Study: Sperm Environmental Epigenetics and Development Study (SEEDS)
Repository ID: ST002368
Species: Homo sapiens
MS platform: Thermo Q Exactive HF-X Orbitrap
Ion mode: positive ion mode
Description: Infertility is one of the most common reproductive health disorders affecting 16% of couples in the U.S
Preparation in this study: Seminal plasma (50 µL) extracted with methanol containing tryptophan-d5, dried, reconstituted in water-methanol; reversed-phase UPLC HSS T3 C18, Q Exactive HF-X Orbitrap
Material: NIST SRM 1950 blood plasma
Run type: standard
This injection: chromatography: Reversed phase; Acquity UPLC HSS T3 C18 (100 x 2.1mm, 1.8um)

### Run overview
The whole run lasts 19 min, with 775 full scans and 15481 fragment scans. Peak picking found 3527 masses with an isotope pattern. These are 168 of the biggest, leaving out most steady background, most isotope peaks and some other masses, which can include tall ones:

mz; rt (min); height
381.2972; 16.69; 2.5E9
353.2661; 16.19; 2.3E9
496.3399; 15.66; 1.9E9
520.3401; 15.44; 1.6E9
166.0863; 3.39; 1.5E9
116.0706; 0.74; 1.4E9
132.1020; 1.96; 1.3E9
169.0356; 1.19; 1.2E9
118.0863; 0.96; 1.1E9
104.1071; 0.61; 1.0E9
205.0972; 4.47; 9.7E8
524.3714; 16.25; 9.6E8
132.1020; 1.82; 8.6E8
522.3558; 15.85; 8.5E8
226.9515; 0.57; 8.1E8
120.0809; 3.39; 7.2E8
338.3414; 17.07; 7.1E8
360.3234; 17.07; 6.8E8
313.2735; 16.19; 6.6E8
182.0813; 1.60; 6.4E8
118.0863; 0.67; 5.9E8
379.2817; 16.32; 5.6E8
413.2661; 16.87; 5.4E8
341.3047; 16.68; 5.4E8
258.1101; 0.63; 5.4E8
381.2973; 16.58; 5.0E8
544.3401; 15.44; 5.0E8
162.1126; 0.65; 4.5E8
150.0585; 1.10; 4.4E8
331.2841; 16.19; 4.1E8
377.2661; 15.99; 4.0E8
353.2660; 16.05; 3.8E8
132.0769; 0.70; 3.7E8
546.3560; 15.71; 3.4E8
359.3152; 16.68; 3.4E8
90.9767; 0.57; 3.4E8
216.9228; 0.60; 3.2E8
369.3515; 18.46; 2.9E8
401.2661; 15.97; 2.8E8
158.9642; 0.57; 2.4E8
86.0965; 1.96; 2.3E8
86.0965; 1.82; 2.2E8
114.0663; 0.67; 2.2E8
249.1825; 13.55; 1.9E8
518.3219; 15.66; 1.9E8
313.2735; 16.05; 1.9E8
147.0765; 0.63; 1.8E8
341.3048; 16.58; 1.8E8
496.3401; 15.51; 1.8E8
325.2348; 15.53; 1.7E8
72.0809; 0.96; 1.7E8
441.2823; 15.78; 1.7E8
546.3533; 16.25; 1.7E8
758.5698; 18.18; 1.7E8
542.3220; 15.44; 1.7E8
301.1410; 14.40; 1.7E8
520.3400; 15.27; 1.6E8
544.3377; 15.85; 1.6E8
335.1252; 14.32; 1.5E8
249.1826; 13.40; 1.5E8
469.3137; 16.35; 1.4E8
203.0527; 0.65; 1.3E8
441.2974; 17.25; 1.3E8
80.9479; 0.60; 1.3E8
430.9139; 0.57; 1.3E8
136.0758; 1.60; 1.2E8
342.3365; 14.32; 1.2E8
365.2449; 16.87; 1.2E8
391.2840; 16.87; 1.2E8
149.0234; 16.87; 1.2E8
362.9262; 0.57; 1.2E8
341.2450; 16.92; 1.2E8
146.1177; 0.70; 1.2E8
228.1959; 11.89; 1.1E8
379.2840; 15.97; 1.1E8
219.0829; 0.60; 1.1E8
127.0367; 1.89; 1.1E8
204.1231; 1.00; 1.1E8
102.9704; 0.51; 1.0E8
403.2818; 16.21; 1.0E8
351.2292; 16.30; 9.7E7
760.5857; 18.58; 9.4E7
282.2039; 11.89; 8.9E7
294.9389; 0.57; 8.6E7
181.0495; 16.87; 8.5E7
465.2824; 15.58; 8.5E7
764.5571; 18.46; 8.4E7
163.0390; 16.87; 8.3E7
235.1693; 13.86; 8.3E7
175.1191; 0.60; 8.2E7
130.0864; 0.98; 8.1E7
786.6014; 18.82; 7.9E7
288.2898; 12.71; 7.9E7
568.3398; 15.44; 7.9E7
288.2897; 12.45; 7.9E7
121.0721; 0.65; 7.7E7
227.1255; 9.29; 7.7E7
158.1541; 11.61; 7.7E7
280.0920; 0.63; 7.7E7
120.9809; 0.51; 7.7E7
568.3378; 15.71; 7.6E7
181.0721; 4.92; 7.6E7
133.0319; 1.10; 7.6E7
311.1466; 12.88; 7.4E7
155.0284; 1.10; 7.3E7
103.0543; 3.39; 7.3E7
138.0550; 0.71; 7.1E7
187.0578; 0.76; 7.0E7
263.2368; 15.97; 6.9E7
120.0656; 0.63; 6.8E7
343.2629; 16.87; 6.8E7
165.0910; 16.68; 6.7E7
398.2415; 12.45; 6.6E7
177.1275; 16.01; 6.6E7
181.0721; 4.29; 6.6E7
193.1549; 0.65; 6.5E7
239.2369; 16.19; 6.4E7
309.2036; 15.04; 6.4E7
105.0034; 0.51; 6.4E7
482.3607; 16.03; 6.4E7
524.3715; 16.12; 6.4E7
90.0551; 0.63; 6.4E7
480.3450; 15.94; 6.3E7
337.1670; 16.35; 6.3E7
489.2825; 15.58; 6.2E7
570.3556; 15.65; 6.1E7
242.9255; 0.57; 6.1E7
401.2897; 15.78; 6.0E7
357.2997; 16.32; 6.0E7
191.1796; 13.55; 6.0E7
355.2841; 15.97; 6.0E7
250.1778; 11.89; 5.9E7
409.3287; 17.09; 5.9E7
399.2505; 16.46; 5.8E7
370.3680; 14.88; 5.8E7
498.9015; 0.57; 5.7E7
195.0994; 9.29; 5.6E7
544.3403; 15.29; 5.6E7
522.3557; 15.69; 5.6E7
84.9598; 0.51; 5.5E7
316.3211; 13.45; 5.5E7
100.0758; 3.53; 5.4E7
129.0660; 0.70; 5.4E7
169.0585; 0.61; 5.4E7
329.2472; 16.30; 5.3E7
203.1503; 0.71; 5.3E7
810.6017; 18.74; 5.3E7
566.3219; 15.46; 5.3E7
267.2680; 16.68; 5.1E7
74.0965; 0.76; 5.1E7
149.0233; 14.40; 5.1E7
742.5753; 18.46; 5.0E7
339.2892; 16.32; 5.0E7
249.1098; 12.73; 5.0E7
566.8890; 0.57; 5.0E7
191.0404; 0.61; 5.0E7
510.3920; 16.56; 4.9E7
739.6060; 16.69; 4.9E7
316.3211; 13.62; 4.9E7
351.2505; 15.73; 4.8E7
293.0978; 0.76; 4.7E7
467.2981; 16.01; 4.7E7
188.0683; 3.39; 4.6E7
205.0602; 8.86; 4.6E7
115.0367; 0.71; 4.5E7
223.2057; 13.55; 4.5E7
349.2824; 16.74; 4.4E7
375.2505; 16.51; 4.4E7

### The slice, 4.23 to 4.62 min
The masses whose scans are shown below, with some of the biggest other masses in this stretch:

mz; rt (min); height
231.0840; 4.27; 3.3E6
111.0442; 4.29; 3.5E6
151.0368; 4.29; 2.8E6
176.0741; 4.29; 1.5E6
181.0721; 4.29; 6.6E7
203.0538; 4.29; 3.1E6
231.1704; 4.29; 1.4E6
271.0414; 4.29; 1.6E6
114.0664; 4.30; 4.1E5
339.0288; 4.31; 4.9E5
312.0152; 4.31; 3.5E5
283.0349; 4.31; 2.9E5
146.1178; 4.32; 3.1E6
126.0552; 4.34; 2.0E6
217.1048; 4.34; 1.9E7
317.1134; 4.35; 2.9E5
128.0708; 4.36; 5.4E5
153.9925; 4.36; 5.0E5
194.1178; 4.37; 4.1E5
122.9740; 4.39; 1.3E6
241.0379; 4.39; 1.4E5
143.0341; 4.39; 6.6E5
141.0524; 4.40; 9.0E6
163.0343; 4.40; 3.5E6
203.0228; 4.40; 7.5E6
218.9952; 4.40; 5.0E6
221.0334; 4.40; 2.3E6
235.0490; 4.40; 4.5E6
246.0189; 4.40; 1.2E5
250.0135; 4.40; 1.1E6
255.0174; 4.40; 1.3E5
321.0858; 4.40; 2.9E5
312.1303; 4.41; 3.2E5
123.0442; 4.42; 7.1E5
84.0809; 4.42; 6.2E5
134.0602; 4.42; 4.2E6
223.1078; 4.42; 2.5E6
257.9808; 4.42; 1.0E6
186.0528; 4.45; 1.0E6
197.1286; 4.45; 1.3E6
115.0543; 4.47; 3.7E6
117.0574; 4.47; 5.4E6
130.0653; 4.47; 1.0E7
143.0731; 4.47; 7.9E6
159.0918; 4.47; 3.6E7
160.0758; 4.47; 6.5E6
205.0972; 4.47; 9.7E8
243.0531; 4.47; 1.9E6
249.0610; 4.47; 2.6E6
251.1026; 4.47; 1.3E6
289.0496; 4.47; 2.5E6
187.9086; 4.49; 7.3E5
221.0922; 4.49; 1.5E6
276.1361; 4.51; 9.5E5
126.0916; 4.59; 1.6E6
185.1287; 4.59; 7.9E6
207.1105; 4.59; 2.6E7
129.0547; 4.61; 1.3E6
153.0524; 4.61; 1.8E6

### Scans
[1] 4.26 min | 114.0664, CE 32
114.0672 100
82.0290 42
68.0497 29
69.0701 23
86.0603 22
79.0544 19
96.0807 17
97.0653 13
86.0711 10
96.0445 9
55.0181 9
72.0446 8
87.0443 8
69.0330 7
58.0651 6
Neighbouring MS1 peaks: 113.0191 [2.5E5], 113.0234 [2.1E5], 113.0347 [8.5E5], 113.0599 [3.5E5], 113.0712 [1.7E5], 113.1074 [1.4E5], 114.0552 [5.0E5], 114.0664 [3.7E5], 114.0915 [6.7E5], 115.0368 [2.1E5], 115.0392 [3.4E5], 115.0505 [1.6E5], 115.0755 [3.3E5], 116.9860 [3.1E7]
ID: Composition C4H8N3O+; not identified further. The spectrum may be mixed.

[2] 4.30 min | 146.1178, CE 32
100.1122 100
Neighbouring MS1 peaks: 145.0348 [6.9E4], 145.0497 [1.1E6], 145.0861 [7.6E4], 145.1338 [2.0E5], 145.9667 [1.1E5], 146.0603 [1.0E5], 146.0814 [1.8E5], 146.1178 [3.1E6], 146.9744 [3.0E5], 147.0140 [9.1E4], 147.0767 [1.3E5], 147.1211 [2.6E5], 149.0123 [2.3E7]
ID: Composition C7H16NO2+; not identified further. Likely class: Carboxylic acids and derivatives.
Annotated peaks: 100.1122: C6H14N+ loss of CH2O2

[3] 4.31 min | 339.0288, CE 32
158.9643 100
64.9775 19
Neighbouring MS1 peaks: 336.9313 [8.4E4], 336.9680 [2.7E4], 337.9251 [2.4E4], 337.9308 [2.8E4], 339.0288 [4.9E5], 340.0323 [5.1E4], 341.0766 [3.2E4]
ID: Reads as inorganic or metal-containing ion.

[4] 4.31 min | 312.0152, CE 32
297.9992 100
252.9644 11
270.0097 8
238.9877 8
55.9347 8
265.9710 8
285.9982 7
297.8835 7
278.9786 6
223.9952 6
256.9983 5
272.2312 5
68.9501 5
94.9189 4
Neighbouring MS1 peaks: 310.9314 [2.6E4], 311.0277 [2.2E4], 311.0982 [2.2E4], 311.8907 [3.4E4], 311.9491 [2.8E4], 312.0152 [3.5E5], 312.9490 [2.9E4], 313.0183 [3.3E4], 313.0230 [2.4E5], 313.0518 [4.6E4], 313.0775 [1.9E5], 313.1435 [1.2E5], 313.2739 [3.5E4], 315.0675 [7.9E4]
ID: Tentative formulas, best first: C7H12N3O7P2+, score 0.10. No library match.

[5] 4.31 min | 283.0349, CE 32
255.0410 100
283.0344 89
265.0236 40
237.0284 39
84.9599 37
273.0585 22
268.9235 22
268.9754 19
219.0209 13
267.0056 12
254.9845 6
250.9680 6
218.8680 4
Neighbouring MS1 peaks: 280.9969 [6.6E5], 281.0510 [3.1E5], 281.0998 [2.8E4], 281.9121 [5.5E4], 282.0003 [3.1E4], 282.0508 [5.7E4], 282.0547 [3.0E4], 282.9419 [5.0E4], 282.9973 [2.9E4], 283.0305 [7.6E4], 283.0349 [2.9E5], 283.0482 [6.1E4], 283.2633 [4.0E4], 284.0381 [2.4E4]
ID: Neutral losses: H2O to 265.0236, CO to 255.0410, CH2O2 to 237.0284. No confident formula. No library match.

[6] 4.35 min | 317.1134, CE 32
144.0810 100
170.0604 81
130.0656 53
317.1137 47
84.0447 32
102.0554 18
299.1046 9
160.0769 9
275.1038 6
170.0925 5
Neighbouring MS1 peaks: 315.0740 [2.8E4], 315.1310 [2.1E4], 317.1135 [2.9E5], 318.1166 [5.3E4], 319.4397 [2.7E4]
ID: Composition C16H17N2O5+; not identified further. Likely class: Carboxylic acids and derivatives.
Annotated peaks: 84.0447: C4H6NO+ | 102.0554: C4H8NO2+ | 130.0656: C9H8N+ | 144.0810: C10H10N+ | 170.0604: C11H8NO+ | 275.1038: C14H15N2O4+ loss of C2H2O | 317.1137: precursor

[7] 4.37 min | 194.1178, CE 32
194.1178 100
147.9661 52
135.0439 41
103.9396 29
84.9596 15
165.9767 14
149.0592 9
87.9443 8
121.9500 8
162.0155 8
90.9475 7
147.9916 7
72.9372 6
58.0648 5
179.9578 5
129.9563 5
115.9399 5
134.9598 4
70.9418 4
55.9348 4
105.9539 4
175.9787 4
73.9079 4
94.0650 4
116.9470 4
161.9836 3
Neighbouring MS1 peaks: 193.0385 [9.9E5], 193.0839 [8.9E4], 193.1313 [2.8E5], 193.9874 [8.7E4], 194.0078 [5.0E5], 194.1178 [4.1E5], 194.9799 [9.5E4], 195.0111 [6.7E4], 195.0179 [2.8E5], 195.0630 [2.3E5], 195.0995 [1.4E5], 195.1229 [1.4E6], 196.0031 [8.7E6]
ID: Neutral losses: C3H9N to 135.0439. Fragments with one fitting formula: 94.0650 C6H8N+, 58.0648 C3H8N+. No confident formula. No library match. The spectrum may be mixed.

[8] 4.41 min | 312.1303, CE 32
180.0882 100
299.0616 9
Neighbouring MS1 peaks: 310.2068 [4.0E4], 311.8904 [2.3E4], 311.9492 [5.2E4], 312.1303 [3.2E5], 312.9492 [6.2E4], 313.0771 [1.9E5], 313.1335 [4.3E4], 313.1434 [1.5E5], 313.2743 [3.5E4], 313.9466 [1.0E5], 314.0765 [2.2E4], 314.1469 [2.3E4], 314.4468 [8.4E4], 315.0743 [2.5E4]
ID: Composition C12H18N5O5+; not identified further.
Ranked candidates for C12H17N5O5 [M+H]+: 14% N2,N2-Dimethylguanosine, CN(C)c1nc2c(ncn2C2OC(CO)C(O)C2O)c(=O)[nH]1 | 86% other
Annotated peaks: 180.0882: C7H10N5O+

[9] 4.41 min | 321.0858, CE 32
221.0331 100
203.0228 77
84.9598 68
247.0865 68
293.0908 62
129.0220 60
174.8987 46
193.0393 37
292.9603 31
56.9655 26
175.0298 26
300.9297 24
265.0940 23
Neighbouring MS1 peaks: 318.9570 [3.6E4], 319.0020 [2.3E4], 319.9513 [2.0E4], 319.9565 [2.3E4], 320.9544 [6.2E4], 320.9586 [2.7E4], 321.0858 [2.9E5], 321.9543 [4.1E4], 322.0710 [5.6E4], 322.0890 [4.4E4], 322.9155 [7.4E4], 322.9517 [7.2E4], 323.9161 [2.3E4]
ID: Likely calcium adduct ion: CaC11H21O8+.

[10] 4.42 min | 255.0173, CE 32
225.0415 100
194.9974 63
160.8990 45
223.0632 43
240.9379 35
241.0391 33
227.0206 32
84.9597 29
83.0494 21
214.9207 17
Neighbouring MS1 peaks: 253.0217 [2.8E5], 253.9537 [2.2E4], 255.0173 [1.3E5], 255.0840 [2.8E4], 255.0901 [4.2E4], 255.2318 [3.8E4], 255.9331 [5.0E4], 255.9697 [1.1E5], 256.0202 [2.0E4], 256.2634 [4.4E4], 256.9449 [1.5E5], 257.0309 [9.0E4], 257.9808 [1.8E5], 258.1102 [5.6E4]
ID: Neutral losses: C2H4O2 to 194.9974. Fragments with one fitting formula: 83.0494 C5H7O+. No confident formula. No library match.

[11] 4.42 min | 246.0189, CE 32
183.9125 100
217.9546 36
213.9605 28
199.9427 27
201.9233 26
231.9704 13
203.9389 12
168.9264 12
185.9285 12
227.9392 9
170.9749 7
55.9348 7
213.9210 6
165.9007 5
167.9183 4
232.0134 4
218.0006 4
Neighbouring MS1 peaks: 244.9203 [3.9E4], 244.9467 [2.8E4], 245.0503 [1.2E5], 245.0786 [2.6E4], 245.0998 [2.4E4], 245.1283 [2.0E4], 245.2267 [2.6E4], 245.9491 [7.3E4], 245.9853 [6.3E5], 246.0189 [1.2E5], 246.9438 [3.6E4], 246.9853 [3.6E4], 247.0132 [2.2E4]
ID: Reads as inorganic or metal-containing ion. The spectrum may be mixed.

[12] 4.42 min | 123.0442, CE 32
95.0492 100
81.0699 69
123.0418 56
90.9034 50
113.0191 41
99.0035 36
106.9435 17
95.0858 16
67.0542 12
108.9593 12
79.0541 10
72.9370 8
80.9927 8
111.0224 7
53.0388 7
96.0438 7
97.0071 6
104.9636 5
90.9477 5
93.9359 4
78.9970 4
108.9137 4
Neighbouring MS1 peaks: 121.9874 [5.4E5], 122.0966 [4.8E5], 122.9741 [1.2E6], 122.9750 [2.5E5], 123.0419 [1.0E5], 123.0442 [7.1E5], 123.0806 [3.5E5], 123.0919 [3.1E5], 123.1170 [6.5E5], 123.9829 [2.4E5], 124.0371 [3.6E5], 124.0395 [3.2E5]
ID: Neutral losses: CO to 95.0492. Fragments with one fitting formula: 95.0492 C6H7O+, 79.0541 C6H7+, 67.0542 C5H7+, 53.0388 C4H5+. No confident formula. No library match. The spectrum may be mixed.

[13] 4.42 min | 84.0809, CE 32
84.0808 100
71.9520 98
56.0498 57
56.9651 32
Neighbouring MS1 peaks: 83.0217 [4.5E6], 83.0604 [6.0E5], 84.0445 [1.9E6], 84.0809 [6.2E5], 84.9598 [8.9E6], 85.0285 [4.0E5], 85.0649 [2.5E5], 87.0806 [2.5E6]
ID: Composition C5H10N+; not identified further. May be an in-source fragment. The spectrum may be mixed.

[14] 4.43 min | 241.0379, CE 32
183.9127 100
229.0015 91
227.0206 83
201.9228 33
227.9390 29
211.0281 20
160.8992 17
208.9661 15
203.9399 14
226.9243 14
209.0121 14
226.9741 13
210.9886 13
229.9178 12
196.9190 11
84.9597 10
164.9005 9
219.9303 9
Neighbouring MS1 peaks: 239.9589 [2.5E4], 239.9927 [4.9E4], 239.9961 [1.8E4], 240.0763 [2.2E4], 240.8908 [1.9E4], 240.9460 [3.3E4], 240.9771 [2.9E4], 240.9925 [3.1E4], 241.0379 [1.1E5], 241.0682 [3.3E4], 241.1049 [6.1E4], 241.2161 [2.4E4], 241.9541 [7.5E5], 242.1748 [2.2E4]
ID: Reads as metal adduct ion. The spectrum may be mixed.

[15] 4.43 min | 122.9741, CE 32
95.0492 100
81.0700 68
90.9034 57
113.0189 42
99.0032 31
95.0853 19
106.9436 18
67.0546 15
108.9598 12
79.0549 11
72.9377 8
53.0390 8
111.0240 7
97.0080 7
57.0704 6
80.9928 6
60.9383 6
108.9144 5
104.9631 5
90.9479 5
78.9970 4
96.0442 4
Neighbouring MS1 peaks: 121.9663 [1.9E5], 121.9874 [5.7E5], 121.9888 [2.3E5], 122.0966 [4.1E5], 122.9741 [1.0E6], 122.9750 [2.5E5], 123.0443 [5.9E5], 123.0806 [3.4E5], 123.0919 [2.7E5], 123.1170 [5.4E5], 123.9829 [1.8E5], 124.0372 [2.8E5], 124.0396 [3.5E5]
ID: No confident formula. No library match. The spectrum may be mixed.

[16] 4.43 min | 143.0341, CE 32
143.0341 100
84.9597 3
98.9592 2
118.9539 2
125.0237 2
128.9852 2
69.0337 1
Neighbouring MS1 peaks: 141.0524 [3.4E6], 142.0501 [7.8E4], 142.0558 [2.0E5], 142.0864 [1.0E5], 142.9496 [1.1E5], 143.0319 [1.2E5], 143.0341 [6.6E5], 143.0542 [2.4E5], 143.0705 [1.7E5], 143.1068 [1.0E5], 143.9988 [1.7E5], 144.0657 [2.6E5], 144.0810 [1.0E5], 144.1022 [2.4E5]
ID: Likely formula C6H6O4 ([M+H]+, ion C6H7O4+). The spectrum may be mixed.

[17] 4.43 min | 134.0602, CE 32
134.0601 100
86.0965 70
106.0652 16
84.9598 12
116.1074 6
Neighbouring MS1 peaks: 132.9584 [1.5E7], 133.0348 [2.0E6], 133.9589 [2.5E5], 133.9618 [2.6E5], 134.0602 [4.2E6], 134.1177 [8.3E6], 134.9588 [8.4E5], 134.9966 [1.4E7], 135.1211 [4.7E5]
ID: Best ion formula, uncertain: C8H8NO+. This ion alone may not settle the call. The spectrum may be mixed.

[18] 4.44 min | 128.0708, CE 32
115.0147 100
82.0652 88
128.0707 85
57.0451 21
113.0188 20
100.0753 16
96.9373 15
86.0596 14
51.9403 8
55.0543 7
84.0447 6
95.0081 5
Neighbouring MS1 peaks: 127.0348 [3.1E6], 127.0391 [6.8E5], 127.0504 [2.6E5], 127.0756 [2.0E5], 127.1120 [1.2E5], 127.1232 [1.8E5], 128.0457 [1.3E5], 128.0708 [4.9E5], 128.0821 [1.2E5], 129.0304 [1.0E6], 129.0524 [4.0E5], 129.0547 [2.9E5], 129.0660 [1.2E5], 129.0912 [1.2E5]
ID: Composition C6H10NO2+; not identified further. The spectrum may be mixed.

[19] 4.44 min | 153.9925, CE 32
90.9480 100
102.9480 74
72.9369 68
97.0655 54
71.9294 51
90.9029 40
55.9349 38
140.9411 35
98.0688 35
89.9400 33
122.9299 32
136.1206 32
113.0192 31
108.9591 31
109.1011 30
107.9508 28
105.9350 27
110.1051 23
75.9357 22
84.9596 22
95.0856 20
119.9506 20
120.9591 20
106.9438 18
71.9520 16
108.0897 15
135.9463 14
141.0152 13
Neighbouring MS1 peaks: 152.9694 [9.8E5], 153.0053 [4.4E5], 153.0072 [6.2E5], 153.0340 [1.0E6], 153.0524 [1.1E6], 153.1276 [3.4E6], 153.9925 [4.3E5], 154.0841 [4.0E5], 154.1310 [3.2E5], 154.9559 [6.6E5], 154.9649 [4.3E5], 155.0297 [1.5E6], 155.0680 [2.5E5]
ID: Reads as inorganic or metal-containing ion. The spectrum may be mixed.

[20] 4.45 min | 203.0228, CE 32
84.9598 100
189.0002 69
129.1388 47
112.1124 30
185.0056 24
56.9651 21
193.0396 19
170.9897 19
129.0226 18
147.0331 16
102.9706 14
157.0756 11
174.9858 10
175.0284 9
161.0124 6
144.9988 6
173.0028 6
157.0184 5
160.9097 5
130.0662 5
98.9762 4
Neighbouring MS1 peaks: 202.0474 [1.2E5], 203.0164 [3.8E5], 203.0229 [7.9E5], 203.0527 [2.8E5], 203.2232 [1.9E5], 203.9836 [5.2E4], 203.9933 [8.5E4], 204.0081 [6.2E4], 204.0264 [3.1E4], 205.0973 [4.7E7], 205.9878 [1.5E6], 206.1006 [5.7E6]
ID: Likely calcium adduct ion: CaC6H11O5+. A better scan would help confirm this. The spectrum may be mixed.

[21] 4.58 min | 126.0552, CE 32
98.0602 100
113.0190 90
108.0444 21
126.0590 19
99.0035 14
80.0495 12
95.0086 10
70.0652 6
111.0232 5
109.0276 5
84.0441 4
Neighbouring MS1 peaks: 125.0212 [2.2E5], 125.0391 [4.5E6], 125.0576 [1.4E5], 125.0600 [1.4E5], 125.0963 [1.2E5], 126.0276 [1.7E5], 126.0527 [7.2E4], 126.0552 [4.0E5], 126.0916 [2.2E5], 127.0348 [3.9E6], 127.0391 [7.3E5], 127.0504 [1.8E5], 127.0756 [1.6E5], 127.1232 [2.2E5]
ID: Best ion formula, uncertain: C6H8NO2+. The spectrum may be mixed.
Annotated peaks: 70.0652: C4H8N+ loss of C2O2 | 80.0495: C5H6N+ loss of CH2O2 | 84.0441: C4H6NO+ loss of C2H2O | 98.0602: C5H8NO+ loss of CO | 108.0444: C6H6NO+ loss of H2O | 109.0276: C6H5O2+ loss of NH3

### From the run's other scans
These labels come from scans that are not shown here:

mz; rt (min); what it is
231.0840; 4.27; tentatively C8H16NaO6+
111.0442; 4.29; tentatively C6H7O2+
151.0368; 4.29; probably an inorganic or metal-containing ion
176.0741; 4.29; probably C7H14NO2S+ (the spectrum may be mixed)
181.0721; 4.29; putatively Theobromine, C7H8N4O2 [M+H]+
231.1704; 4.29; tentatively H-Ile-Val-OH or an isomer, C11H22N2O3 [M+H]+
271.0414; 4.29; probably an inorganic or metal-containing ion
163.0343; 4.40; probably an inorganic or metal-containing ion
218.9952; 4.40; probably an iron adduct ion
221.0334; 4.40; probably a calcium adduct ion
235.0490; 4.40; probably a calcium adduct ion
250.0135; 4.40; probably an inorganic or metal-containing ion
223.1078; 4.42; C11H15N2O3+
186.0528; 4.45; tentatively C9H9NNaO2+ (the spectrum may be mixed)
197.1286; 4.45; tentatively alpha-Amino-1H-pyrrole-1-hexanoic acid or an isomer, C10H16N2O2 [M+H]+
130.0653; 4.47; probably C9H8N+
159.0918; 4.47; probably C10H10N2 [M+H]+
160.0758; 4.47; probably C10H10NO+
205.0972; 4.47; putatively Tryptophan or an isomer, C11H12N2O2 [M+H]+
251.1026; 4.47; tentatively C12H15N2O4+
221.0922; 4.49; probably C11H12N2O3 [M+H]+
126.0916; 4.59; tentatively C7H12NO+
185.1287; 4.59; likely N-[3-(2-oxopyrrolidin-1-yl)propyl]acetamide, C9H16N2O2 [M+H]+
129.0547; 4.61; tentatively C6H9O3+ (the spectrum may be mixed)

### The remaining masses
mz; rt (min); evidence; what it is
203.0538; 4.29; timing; probably [M+Na]+ of the molecule that gives 181.0721 (putatively Theobromine)
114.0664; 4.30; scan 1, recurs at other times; probably C4H8N3O+ (the spectrum may be mixed) (perhaps background, or a peak's tail)
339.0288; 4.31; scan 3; probably an inorganic or metal-containing ion
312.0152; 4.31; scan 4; no label
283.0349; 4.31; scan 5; no label
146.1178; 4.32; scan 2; C7H16NO2+
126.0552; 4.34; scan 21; tentatively C6H8NO2+ (the spectrum may be mixed)
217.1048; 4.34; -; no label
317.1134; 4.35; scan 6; C16H17N2O5+
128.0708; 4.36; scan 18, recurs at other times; probably C6H10NO2+ (the spectrum may be mixed) (perhaps background, or a peak's tail)
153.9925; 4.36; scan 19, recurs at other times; probably an inorganic or metal-containing ion (perhaps background, or a peak's tail)
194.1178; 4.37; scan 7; no label
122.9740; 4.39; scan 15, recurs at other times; no label (perhaps background, or a peak's tail)
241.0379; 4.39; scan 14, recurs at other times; probably a metal adduct ion (perhaps background, or a peak's tail)
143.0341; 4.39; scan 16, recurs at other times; probably C6H6O4 [M+H]+ (the spectrum may be mixed) (perhaps background, or a peak's tail)
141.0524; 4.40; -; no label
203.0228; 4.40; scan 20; probably a calcium adduct ion
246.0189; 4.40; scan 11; probably an inorganic or metal-containing ion
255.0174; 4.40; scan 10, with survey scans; probably an isotope peak of 253.0217
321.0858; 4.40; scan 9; probably a calcium adduct ion
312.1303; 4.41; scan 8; C12H18N5O5+
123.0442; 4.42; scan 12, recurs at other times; no label (perhaps background, or a peak's tail)
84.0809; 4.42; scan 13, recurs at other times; probably C5H10N+ (the spectrum may be mixed) (perhaps background, or a peak's tail)
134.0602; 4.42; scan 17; tentatively C8H8NO+ (the spectrum may be mixed)
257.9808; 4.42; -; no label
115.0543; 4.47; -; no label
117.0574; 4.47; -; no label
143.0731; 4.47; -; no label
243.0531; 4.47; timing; probably [M+K]+ of the molecule that gives 205.0972 (putatively Tryptophan or an isomer)
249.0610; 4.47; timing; probably [M+2Na-H]+ of the molecule that gives 205.0972 (putatively Tryptophan or an isomer)
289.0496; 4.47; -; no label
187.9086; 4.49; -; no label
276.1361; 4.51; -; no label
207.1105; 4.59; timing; probably [M+Na]+ of the molecule that gives 185.1287 (likely N-[3-(2-oxopyrrolidin-1-yl)propyl]acetamide)
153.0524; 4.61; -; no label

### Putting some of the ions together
- At 4.29 min, 2 masses probably come from one molecule, putatively Theobromine (C7H8N4O2): 181.0721 [M+H]+ and 203.0538 [M+Na]+.
- At 4.47 min, 3 masses probably come from one molecule, putatively Tryptophan or an isomer (C11H12N2O2): 205.0972 [M+H]+, 243.0531 [M+K]+ and 249.0610 [M+2Na-H]+.
- At 4.59 min, 2 masses probably come from one molecule, likely N-[3-(2-oxopyrrolidin-1-yl)propyl]acetamide (C9H16N2O2): 185.1287 [M+H]+ and 207.1105 [M+Na]+.